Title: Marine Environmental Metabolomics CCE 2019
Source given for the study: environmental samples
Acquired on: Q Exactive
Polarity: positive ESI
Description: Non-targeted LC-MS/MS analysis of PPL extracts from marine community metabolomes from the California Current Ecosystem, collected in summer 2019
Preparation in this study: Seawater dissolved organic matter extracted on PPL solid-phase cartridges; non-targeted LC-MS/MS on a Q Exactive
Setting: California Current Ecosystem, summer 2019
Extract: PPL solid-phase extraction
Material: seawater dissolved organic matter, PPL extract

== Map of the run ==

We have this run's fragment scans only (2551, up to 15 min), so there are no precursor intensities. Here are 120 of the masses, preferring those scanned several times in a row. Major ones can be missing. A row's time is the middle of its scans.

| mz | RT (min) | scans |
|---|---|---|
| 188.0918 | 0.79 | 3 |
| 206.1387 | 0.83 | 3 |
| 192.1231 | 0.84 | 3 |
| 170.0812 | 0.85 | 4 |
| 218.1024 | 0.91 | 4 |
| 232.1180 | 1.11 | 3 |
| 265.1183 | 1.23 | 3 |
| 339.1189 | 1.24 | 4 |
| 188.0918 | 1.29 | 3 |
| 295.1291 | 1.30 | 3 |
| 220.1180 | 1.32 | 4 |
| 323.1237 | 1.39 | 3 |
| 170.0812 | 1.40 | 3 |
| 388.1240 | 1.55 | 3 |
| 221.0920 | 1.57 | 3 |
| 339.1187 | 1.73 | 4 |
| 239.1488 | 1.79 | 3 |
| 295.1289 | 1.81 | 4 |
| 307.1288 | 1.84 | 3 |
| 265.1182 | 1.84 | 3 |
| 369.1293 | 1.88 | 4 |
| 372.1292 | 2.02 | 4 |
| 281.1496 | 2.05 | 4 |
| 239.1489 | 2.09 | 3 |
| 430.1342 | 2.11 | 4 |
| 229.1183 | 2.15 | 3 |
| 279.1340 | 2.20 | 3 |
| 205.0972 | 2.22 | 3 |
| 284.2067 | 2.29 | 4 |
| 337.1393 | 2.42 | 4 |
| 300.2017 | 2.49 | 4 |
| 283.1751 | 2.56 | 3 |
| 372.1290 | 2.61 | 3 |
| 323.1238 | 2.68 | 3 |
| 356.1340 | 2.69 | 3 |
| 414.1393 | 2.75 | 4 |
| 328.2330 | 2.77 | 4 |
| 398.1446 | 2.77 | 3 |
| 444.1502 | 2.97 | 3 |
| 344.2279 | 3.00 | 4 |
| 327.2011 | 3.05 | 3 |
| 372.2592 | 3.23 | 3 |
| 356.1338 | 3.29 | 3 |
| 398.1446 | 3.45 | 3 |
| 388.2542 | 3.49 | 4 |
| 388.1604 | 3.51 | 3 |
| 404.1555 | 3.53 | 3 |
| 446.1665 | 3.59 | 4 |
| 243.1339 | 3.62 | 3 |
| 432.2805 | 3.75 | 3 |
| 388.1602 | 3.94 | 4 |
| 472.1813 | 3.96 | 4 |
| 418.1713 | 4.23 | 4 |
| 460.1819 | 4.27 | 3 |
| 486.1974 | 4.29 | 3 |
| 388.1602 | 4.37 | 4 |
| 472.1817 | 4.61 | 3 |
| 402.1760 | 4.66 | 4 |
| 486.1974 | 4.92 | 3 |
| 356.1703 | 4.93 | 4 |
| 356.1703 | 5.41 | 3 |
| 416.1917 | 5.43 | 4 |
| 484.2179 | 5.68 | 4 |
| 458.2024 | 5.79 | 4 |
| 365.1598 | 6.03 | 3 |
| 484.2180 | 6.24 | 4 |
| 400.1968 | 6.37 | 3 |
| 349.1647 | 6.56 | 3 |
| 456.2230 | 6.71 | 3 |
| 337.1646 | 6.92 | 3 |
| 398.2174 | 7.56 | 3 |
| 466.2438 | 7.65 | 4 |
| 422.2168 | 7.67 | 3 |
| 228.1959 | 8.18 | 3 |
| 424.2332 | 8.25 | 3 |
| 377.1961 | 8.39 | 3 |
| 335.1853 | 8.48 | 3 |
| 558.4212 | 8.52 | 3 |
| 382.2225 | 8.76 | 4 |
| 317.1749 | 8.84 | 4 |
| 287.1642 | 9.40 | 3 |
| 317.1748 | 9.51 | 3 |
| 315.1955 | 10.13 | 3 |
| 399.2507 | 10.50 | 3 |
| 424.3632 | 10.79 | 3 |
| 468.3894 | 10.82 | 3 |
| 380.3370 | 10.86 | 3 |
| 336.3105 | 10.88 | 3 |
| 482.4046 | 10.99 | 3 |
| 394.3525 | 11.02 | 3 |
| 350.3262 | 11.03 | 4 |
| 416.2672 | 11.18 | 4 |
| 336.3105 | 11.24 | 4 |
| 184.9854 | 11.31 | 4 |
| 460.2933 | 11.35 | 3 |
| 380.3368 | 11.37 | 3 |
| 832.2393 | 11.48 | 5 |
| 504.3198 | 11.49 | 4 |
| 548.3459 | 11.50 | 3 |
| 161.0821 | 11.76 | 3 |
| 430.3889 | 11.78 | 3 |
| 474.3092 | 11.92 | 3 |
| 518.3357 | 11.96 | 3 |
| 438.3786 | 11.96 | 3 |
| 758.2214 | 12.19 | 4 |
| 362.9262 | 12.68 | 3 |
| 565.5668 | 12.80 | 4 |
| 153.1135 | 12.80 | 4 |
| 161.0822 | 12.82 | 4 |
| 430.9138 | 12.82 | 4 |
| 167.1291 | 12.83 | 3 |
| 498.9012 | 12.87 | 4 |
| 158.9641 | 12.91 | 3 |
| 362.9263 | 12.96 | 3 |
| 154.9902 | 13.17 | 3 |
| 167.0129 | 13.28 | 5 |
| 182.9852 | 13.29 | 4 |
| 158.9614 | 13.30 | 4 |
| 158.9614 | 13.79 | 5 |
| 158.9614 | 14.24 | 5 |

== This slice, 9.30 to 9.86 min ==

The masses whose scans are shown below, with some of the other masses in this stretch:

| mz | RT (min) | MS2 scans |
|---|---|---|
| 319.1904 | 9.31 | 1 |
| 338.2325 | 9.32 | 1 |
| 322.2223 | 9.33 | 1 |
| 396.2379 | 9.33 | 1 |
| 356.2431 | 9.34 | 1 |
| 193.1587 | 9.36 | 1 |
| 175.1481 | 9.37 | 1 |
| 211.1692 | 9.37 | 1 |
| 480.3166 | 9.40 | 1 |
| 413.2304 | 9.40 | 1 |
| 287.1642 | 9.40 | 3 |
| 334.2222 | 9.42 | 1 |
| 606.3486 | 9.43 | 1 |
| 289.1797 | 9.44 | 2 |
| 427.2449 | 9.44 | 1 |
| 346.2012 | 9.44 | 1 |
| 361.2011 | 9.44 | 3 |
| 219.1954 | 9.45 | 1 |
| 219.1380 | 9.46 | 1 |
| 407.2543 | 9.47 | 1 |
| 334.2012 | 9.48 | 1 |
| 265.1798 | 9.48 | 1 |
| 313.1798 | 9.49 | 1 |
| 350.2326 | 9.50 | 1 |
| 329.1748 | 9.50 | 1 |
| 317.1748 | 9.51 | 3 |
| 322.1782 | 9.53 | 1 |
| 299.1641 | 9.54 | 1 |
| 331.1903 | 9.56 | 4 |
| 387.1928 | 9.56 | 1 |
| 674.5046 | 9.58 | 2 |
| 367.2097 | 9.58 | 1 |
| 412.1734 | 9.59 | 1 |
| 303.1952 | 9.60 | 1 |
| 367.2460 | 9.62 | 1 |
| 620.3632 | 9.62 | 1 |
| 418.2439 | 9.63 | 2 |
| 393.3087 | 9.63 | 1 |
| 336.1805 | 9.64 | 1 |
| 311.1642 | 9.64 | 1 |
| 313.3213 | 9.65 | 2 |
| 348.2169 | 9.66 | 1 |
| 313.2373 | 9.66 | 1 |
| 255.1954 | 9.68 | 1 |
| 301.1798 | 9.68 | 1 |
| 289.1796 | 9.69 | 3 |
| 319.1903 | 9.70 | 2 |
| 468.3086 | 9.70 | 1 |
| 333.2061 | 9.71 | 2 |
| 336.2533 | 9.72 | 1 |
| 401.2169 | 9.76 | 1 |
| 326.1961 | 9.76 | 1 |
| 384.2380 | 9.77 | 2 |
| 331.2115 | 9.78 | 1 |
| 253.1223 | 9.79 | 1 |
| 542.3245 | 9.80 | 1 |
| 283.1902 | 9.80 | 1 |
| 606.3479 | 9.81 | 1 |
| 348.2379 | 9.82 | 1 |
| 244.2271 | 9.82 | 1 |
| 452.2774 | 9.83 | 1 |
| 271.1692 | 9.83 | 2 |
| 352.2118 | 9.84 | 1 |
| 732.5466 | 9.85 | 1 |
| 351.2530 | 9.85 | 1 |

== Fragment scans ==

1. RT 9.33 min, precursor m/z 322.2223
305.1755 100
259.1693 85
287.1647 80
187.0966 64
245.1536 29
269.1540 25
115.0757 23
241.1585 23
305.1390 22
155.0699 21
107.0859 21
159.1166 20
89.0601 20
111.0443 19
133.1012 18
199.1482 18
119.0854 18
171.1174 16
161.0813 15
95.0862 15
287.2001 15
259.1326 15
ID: The ion is C15H32NO6+. This scan alone may not settle the call. Some main peaks are unassigned, so the spectrum may be mixed.

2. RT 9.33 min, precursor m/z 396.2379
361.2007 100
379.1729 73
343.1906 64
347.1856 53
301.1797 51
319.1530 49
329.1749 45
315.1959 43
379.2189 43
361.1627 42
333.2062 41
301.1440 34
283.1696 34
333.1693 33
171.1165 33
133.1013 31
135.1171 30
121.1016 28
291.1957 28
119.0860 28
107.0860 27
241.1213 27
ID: Fragments: 347.1856 C20H27O5+, 343.1906 C21H27O4+, 333.2062 C20H29O4+, 329.1749 C20H25O4+, 315.1959 C20H27O3+, 301.1440 C18H21O4+. Likely formula C21H30O6 ([M+NH4]+, ion C21H34NO6+).

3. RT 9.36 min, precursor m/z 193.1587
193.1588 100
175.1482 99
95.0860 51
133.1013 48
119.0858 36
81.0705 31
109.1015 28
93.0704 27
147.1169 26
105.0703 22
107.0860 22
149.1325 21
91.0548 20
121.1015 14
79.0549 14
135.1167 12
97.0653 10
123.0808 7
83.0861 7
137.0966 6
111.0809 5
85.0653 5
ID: Assigned product ions: 175.1482 C13H19+, 133.1013 C10H13+, 119.0858 C9H11+, 109.1015 C8H13+, 95.0860 C7H11+, 81.0705 C6H9+. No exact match. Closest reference: FA 14:1 ([M+H-H2O]+ 209.1900), shifted by -16.0313 (-CH4). 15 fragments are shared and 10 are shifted. That gives C13H21O+. The formula is firmer than the structure.

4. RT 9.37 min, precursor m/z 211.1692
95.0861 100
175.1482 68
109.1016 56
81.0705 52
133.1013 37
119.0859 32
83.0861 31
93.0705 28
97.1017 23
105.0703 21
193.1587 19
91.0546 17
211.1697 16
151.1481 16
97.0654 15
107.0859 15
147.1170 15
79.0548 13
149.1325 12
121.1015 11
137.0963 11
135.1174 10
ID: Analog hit: 3-hydroxylauric acid | CCCCCCCCCC(O)CC(=O)O | [M+H-H2O]+ | delta +12.0000 | +C. 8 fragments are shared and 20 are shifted. Ion formula C13H23O2+. The scaffold is a hypothesis.

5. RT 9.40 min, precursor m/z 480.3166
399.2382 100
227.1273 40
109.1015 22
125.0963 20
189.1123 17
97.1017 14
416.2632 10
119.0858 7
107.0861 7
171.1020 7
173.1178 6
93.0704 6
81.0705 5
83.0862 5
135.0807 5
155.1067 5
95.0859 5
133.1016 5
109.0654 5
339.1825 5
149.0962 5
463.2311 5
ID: Fragment formulas: 399.2382 C21H35O7+, 125.0963 C8H13O+, 109.1015 C8H13+. Likely formula C23H42O9 ([M+NH4]+, ion C23H46NO9+).

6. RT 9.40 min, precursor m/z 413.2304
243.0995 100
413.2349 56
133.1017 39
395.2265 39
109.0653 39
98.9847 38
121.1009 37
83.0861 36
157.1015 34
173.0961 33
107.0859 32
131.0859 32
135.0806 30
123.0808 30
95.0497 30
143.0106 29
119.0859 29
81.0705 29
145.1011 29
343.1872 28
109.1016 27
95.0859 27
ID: Low-mass fragments fit 157.1015 C12H13+, 133.1017 C10H13+, 109.0653 C7H9O+, 107.0859 C8H11+, 83.0861 C6H11+. No formula scored well. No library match.

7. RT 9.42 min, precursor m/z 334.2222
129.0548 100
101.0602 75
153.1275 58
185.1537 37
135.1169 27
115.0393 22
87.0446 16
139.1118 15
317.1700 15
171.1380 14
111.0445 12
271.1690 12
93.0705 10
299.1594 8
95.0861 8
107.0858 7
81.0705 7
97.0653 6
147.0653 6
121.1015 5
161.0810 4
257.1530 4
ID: Assigned product ions: 129.0548 C6H9O3+, 101.0602 C5H9O2+. Likely formula C16H28O6 ([M+NH4]+, ion C16H32NO6+).
Candidates for C16H28O6 [M+NH4]+, with the chance of each:
- O=C(O)CCCCCCCCCOC(=O)CCCCC(=O)O (in silico), p=0.10
- none of these, p=0.90

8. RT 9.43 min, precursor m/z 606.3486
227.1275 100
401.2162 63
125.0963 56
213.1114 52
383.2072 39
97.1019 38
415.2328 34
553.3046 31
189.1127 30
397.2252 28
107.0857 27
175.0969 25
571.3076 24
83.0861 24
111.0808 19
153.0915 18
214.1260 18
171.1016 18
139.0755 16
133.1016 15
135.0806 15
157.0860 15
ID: The ion is C29H52NO12+. Class: Glycerolipids.

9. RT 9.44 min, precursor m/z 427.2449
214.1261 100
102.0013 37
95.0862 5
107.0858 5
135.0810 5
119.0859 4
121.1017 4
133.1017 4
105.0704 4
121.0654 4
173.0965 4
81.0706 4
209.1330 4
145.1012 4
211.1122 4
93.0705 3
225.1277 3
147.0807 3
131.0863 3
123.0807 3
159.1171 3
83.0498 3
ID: The ion at 214.1261 would be the monomer if this is a proton-bound dimer. Ranked ion formulas (unconfirmed): C22H39N2O2S2+ 0.67. The first would be C22H38N2O2S2 as [M+H]+. If C22H39N2O2S2+: peaks explained: 214.1261 C11H20NOS+, 102.0013 C3H4NOS+. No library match.

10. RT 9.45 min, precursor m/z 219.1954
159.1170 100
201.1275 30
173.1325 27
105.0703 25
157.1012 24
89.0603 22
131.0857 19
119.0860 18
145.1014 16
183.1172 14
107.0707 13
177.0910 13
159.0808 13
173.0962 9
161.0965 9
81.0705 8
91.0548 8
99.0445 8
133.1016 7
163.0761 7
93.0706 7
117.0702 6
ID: The ion is C12H27O3+. This scan alone may not settle the call.

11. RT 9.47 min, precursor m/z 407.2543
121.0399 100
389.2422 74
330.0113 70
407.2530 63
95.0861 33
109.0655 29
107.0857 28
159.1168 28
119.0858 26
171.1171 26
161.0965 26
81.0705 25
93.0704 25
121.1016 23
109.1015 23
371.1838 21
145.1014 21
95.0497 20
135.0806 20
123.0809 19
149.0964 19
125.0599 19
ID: Assigned ions: 121.0399 C6H5N2O+, 95.0861 C7H11+. Tentative composition C22H35N2O5+.

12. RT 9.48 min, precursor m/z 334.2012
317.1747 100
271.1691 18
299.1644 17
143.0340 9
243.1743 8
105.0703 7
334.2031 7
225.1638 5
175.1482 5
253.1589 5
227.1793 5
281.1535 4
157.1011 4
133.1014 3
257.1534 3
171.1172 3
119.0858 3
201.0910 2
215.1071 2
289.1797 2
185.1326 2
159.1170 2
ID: Mass differences fit NH3 to 317.1747, H2O + NH3 to 299.1644. Assigned ions: 299.1644 C19H23O3+, 243.1743 C17H23O+, 143.0340 C6H7O4+, 105.0703 C8H9+. Likely formula C19H24O4 ([M+NH4]+, ion C19H28NO4+).

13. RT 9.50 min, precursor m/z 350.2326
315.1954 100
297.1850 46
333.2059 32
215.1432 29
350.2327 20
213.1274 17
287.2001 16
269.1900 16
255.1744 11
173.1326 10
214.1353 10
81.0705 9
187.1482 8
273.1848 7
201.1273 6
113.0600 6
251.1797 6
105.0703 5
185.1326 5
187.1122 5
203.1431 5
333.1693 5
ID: Assigned product ions: 297.1850 C20H25O2+, 269.1900 C19H25O+, 255.1744 C18H23O+, 215.1432 C15H19O+. Likely formula C20H28O4 ([M+NH4]+, ion C20H32NO4+).

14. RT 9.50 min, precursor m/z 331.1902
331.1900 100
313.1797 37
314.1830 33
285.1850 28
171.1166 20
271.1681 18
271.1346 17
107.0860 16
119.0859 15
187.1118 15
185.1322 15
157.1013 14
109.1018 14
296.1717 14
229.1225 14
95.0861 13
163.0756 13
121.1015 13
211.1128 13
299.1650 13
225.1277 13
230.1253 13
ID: Mass differences fit H2O to 313.1797, CH4O to 299.1650, CH2O2 to 285.1850, C6H10O4 to 185.1322. Assigned product ions: 285.1850 C19H25O2+, 271.1346 C17H19O3+, 187.1118 C13H15O+, 171.1166 C13H15+, 119.0859 C9H11+, 107.0860 C8H11+. The ion is C20H27O4+.

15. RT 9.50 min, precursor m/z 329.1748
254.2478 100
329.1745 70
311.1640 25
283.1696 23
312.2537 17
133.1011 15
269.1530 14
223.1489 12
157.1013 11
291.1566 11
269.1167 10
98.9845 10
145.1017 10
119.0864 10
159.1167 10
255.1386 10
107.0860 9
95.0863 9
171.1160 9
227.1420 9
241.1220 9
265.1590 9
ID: Mass differences fit CH2O2 to 283.1696. Fragment formulas: 283.1696 C19H23O2+, 223.1489 C17H19+, 157.1013 C12H13+, 145.1017 C11H13+, 133.1011 C10H13+, 119.0864 C9H11+. The ion is C20H25O4+.

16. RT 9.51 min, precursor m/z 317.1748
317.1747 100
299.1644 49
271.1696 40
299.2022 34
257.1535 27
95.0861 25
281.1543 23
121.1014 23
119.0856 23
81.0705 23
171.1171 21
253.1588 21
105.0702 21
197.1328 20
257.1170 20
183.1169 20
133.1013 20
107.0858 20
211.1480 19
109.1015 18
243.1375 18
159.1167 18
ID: Elutes with scan 12, and the two masses fit one molecule, C19H24O4, as [M+NH4]+ there and [M+H]+ here. The ion is then C19H25O4+.

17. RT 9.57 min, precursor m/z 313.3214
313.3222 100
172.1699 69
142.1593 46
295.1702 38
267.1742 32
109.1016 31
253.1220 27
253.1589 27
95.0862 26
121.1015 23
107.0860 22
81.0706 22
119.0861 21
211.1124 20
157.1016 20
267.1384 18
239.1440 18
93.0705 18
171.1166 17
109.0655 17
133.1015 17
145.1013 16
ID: Fragments: 172.1699 C10H22NO+, 142.1593 C9H20N+, 121.1015 C9H13+, 109.1016 C8H13+, 107.0860 C8H11+, 95.0862 C7H11+. Likely formula C19H40N2O ([M+H]+, ion C19H41N2O+).

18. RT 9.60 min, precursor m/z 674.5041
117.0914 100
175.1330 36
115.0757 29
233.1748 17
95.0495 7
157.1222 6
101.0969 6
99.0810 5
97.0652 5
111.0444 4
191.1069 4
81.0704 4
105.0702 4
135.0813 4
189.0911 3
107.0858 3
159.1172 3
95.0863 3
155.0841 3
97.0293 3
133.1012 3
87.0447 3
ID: Fragment formulas: 233.1748 C12H25O4+, 175.1330 C9H19O3+, 117.0914 C6H13O2+, 115.0757 C6H11O2+. Tentatively PPG (11), CC(O)COC(C)COC(C)COC(C)COC(C)COC(C)COC(C)COC(C)COC(C)COC(C)COC(C)CO (C33H68O12, [M+NH4]+). Class: Organooxygen compounds.
Candidates for C33H68O12 [M+NH4]+, with the chance of each:
- PPG (11), CC(O)COC(C)COC(C)COC(C)COC(C)COC(C)COC(C)COC(C)COC(C)COC(C)COC(C)CO, p=0.69
- none of these, p=0.31

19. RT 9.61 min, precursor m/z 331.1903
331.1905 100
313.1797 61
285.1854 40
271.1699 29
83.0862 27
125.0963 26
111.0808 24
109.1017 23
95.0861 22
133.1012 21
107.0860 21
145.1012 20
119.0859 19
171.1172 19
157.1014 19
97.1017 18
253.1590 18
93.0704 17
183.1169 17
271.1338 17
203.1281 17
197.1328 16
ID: Mass differences fit H2O to 313.1797, CH2O2 to 285.1854, C2H4O2 to 271.1699. Assigned product ions: 285.1854 C19H25O2+, 271.1699 C18H23O2+. The ion is C20H27O4+.

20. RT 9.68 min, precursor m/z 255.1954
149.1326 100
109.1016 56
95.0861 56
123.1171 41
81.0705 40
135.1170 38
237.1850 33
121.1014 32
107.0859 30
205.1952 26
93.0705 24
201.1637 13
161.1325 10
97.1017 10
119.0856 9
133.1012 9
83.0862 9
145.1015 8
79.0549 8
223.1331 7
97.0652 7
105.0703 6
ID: Peaks explained: 149.1326 C11H17+, 135.1170 C10H15+, 123.1171 C9H15+, 109.1016 C8H13+, 95.0861 C7H11+, 81.0705 C6H9+. The ion is C15H27O3+.

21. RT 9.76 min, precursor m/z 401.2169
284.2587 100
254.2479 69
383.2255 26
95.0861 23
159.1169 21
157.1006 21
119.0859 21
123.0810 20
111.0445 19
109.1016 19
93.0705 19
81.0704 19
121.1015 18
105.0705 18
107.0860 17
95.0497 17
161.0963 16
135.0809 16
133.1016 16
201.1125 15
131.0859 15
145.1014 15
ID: Assigned ions: 159.1169 C12H15+, 95.0861 C7H11+. Likely formula C20H32O8 ([M+H]+, ion C20H33O8+).

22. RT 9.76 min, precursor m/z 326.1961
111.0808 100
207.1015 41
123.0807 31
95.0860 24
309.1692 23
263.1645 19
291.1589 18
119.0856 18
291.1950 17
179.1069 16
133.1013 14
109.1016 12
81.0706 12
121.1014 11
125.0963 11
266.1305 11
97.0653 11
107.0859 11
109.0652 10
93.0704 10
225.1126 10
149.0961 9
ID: Mass differences fit H2O + NH3 to 291.1589. Assigned ions: 207.1015 C12H15O3+, 111.0808 C7H11O+. Likely formula C17H24O5 ([M+NH4]+, ion C17H28NO5+).

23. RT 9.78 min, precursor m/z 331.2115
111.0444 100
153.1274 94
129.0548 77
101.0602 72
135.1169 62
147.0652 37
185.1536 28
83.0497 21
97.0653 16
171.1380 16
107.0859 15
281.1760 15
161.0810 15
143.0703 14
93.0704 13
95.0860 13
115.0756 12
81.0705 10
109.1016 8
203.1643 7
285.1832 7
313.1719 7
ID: Assigned ions: 153.1274 C10H17O+, 147.0652 C6H11O4+, 135.1169 C10H15+, 129.0548 C6H9O3+, 111.0444 C6H7O2+, 101.0602 C5H9O2+. Likely formula C17H30O6 ([M+H]+, ion C17H31O6+). Class: Fatty Acyls.

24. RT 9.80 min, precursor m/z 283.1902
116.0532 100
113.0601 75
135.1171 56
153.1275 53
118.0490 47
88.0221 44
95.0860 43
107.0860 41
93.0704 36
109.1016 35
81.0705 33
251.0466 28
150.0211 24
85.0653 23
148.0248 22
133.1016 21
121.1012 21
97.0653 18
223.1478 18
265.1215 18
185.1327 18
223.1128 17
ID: Peaks explained: 153.1275 C10H17O+, 135.1171 C10H15+, 113.0601 C6H9O2+, 107.0860 C8H11+, 95.0860 C7H11+, 93.0704 C7H9+. The ion is C16H27O4+.

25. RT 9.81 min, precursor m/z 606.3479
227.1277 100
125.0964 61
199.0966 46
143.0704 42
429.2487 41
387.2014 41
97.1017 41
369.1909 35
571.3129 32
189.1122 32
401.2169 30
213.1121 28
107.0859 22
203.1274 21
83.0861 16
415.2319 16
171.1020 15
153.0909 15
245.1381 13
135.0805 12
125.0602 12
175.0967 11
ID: Mass differences fit H2O + NH3 to 571.3129. Tentative composition C29H52NO12+.

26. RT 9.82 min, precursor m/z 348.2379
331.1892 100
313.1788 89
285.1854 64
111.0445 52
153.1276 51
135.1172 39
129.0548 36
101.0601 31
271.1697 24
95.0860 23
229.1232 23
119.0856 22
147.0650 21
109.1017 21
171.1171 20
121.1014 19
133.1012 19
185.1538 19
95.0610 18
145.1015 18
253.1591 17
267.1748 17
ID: Appears at about the same time as scan 23, and the two masses fit one molecule, C17H30O6, as [M+H]+ there and [M+NH4]+ here. The ion is then C17H34NO6+.

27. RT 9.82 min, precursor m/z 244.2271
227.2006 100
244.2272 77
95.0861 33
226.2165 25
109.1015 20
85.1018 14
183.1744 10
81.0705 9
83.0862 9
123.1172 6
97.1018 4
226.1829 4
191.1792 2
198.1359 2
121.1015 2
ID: Mass differences fit NH3 to 227.2006, H2O to 226.2165. Assigned ions: 227.2006 C14H27O2+, 226.2165 C14H28NO+, 95.0861 C7H11+. [M+H]+ of C14H29NO2; a weak lead is N-lauroylethanolamine, CCCCCCCCCCCC(=O)NCCO or something close to it. Class: Organonitrogen compounds.

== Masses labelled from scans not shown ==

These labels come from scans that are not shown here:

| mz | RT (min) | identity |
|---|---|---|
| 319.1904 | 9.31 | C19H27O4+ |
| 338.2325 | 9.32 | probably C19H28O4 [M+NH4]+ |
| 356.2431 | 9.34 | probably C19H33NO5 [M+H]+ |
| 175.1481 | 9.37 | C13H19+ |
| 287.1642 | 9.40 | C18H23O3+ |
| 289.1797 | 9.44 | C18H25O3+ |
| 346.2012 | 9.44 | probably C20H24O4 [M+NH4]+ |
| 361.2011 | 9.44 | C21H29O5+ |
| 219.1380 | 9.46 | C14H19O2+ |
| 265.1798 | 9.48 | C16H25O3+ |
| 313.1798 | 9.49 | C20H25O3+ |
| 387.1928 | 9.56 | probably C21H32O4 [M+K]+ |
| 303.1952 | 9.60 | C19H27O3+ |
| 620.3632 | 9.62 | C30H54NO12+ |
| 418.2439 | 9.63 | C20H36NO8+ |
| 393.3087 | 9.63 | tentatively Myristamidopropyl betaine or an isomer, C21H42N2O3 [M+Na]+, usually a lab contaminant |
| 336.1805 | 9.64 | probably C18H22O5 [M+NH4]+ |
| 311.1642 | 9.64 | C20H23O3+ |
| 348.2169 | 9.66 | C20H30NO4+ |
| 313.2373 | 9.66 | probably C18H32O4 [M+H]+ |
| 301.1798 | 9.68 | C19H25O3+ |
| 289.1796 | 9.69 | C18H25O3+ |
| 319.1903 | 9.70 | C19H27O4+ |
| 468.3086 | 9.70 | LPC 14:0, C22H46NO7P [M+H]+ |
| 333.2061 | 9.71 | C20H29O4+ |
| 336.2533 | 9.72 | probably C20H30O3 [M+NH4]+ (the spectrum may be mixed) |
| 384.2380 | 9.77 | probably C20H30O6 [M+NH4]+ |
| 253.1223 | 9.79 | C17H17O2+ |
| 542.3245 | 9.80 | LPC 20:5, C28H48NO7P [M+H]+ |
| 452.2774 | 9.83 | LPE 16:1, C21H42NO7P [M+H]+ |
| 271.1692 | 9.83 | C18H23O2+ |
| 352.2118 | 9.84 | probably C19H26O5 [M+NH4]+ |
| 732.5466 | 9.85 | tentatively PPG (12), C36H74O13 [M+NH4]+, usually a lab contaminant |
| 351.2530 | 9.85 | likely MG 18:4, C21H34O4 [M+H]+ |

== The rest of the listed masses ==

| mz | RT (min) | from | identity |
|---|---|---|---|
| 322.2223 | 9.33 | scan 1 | probably C15H32NO6+ (the spectrum may be mixed) |
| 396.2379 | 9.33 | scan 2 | probably C21H30O6 [M+NH4]+ |
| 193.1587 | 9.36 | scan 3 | C13H21O+ |
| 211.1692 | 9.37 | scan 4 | C13H23O2+ |
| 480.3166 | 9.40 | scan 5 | probably C23H42O9 [M+NH4]+ |
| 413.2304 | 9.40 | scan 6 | unknown |
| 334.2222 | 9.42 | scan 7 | probably C16H28O6 [M+NH4]+ |
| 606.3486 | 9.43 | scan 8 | C29H52NO12+ |
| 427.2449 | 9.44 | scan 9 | unknown |
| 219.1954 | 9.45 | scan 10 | probably C12H27O3+ |
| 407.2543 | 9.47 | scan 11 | tentatively C22H35N2O5+ |
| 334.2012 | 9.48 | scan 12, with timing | probably [M+NH4]+ of the molecule that gives 317.1748 (C19H24O4) |
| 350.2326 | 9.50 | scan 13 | probably C20H28O4 [M+NH4]+ |
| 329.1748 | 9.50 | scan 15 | probably C20H25O4+ |
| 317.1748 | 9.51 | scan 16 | probably C19H24O4 [M+H]+ |
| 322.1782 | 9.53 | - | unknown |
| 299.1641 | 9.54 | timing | probably [M+H-H2O]+ of the molecule that gives 317.1748 (C19H24O4) |
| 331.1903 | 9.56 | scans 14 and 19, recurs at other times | C20H27O4+ (perhaps background, or a peak's tail) |
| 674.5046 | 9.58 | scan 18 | tentatively PPG (11), C33H68O12 [M+NH4]+, usually a lab contaminant |
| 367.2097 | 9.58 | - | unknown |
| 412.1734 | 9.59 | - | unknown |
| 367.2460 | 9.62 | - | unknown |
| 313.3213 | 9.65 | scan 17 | probably C19H40N2O [M+H]+ |
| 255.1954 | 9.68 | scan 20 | C15H27O3+ |
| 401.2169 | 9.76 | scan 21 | probably C20H32O8 [M+H]+ |
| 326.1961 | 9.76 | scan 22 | probably C17H24O5 [M+NH4]+ |
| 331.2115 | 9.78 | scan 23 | probably C17H30O6 [M+H]+ |
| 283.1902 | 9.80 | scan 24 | C16H27O4+ |
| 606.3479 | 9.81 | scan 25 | tentatively C29H52NO12+ |
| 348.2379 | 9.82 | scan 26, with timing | probably [M+NH4]+ of the molecule that gives 331.2115 (C17H30O6) |
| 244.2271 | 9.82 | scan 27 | tentatively N-lauroylethanolamine or an isomer, C14H29NO2 [M+H]+ |

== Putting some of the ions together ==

- At 9.51 min, 3 masses probably come from one molecule, C19H24O4: 317.1748 [M+H]+, 334.2012 [M+NH4]+ and 299.1641 [M+H-H2O]+.
- At 9.78 min, 2 masses probably come from one molecule, C17H30O6: 331.2115 [M+H]+ and 348.2379 [M+NH4]+.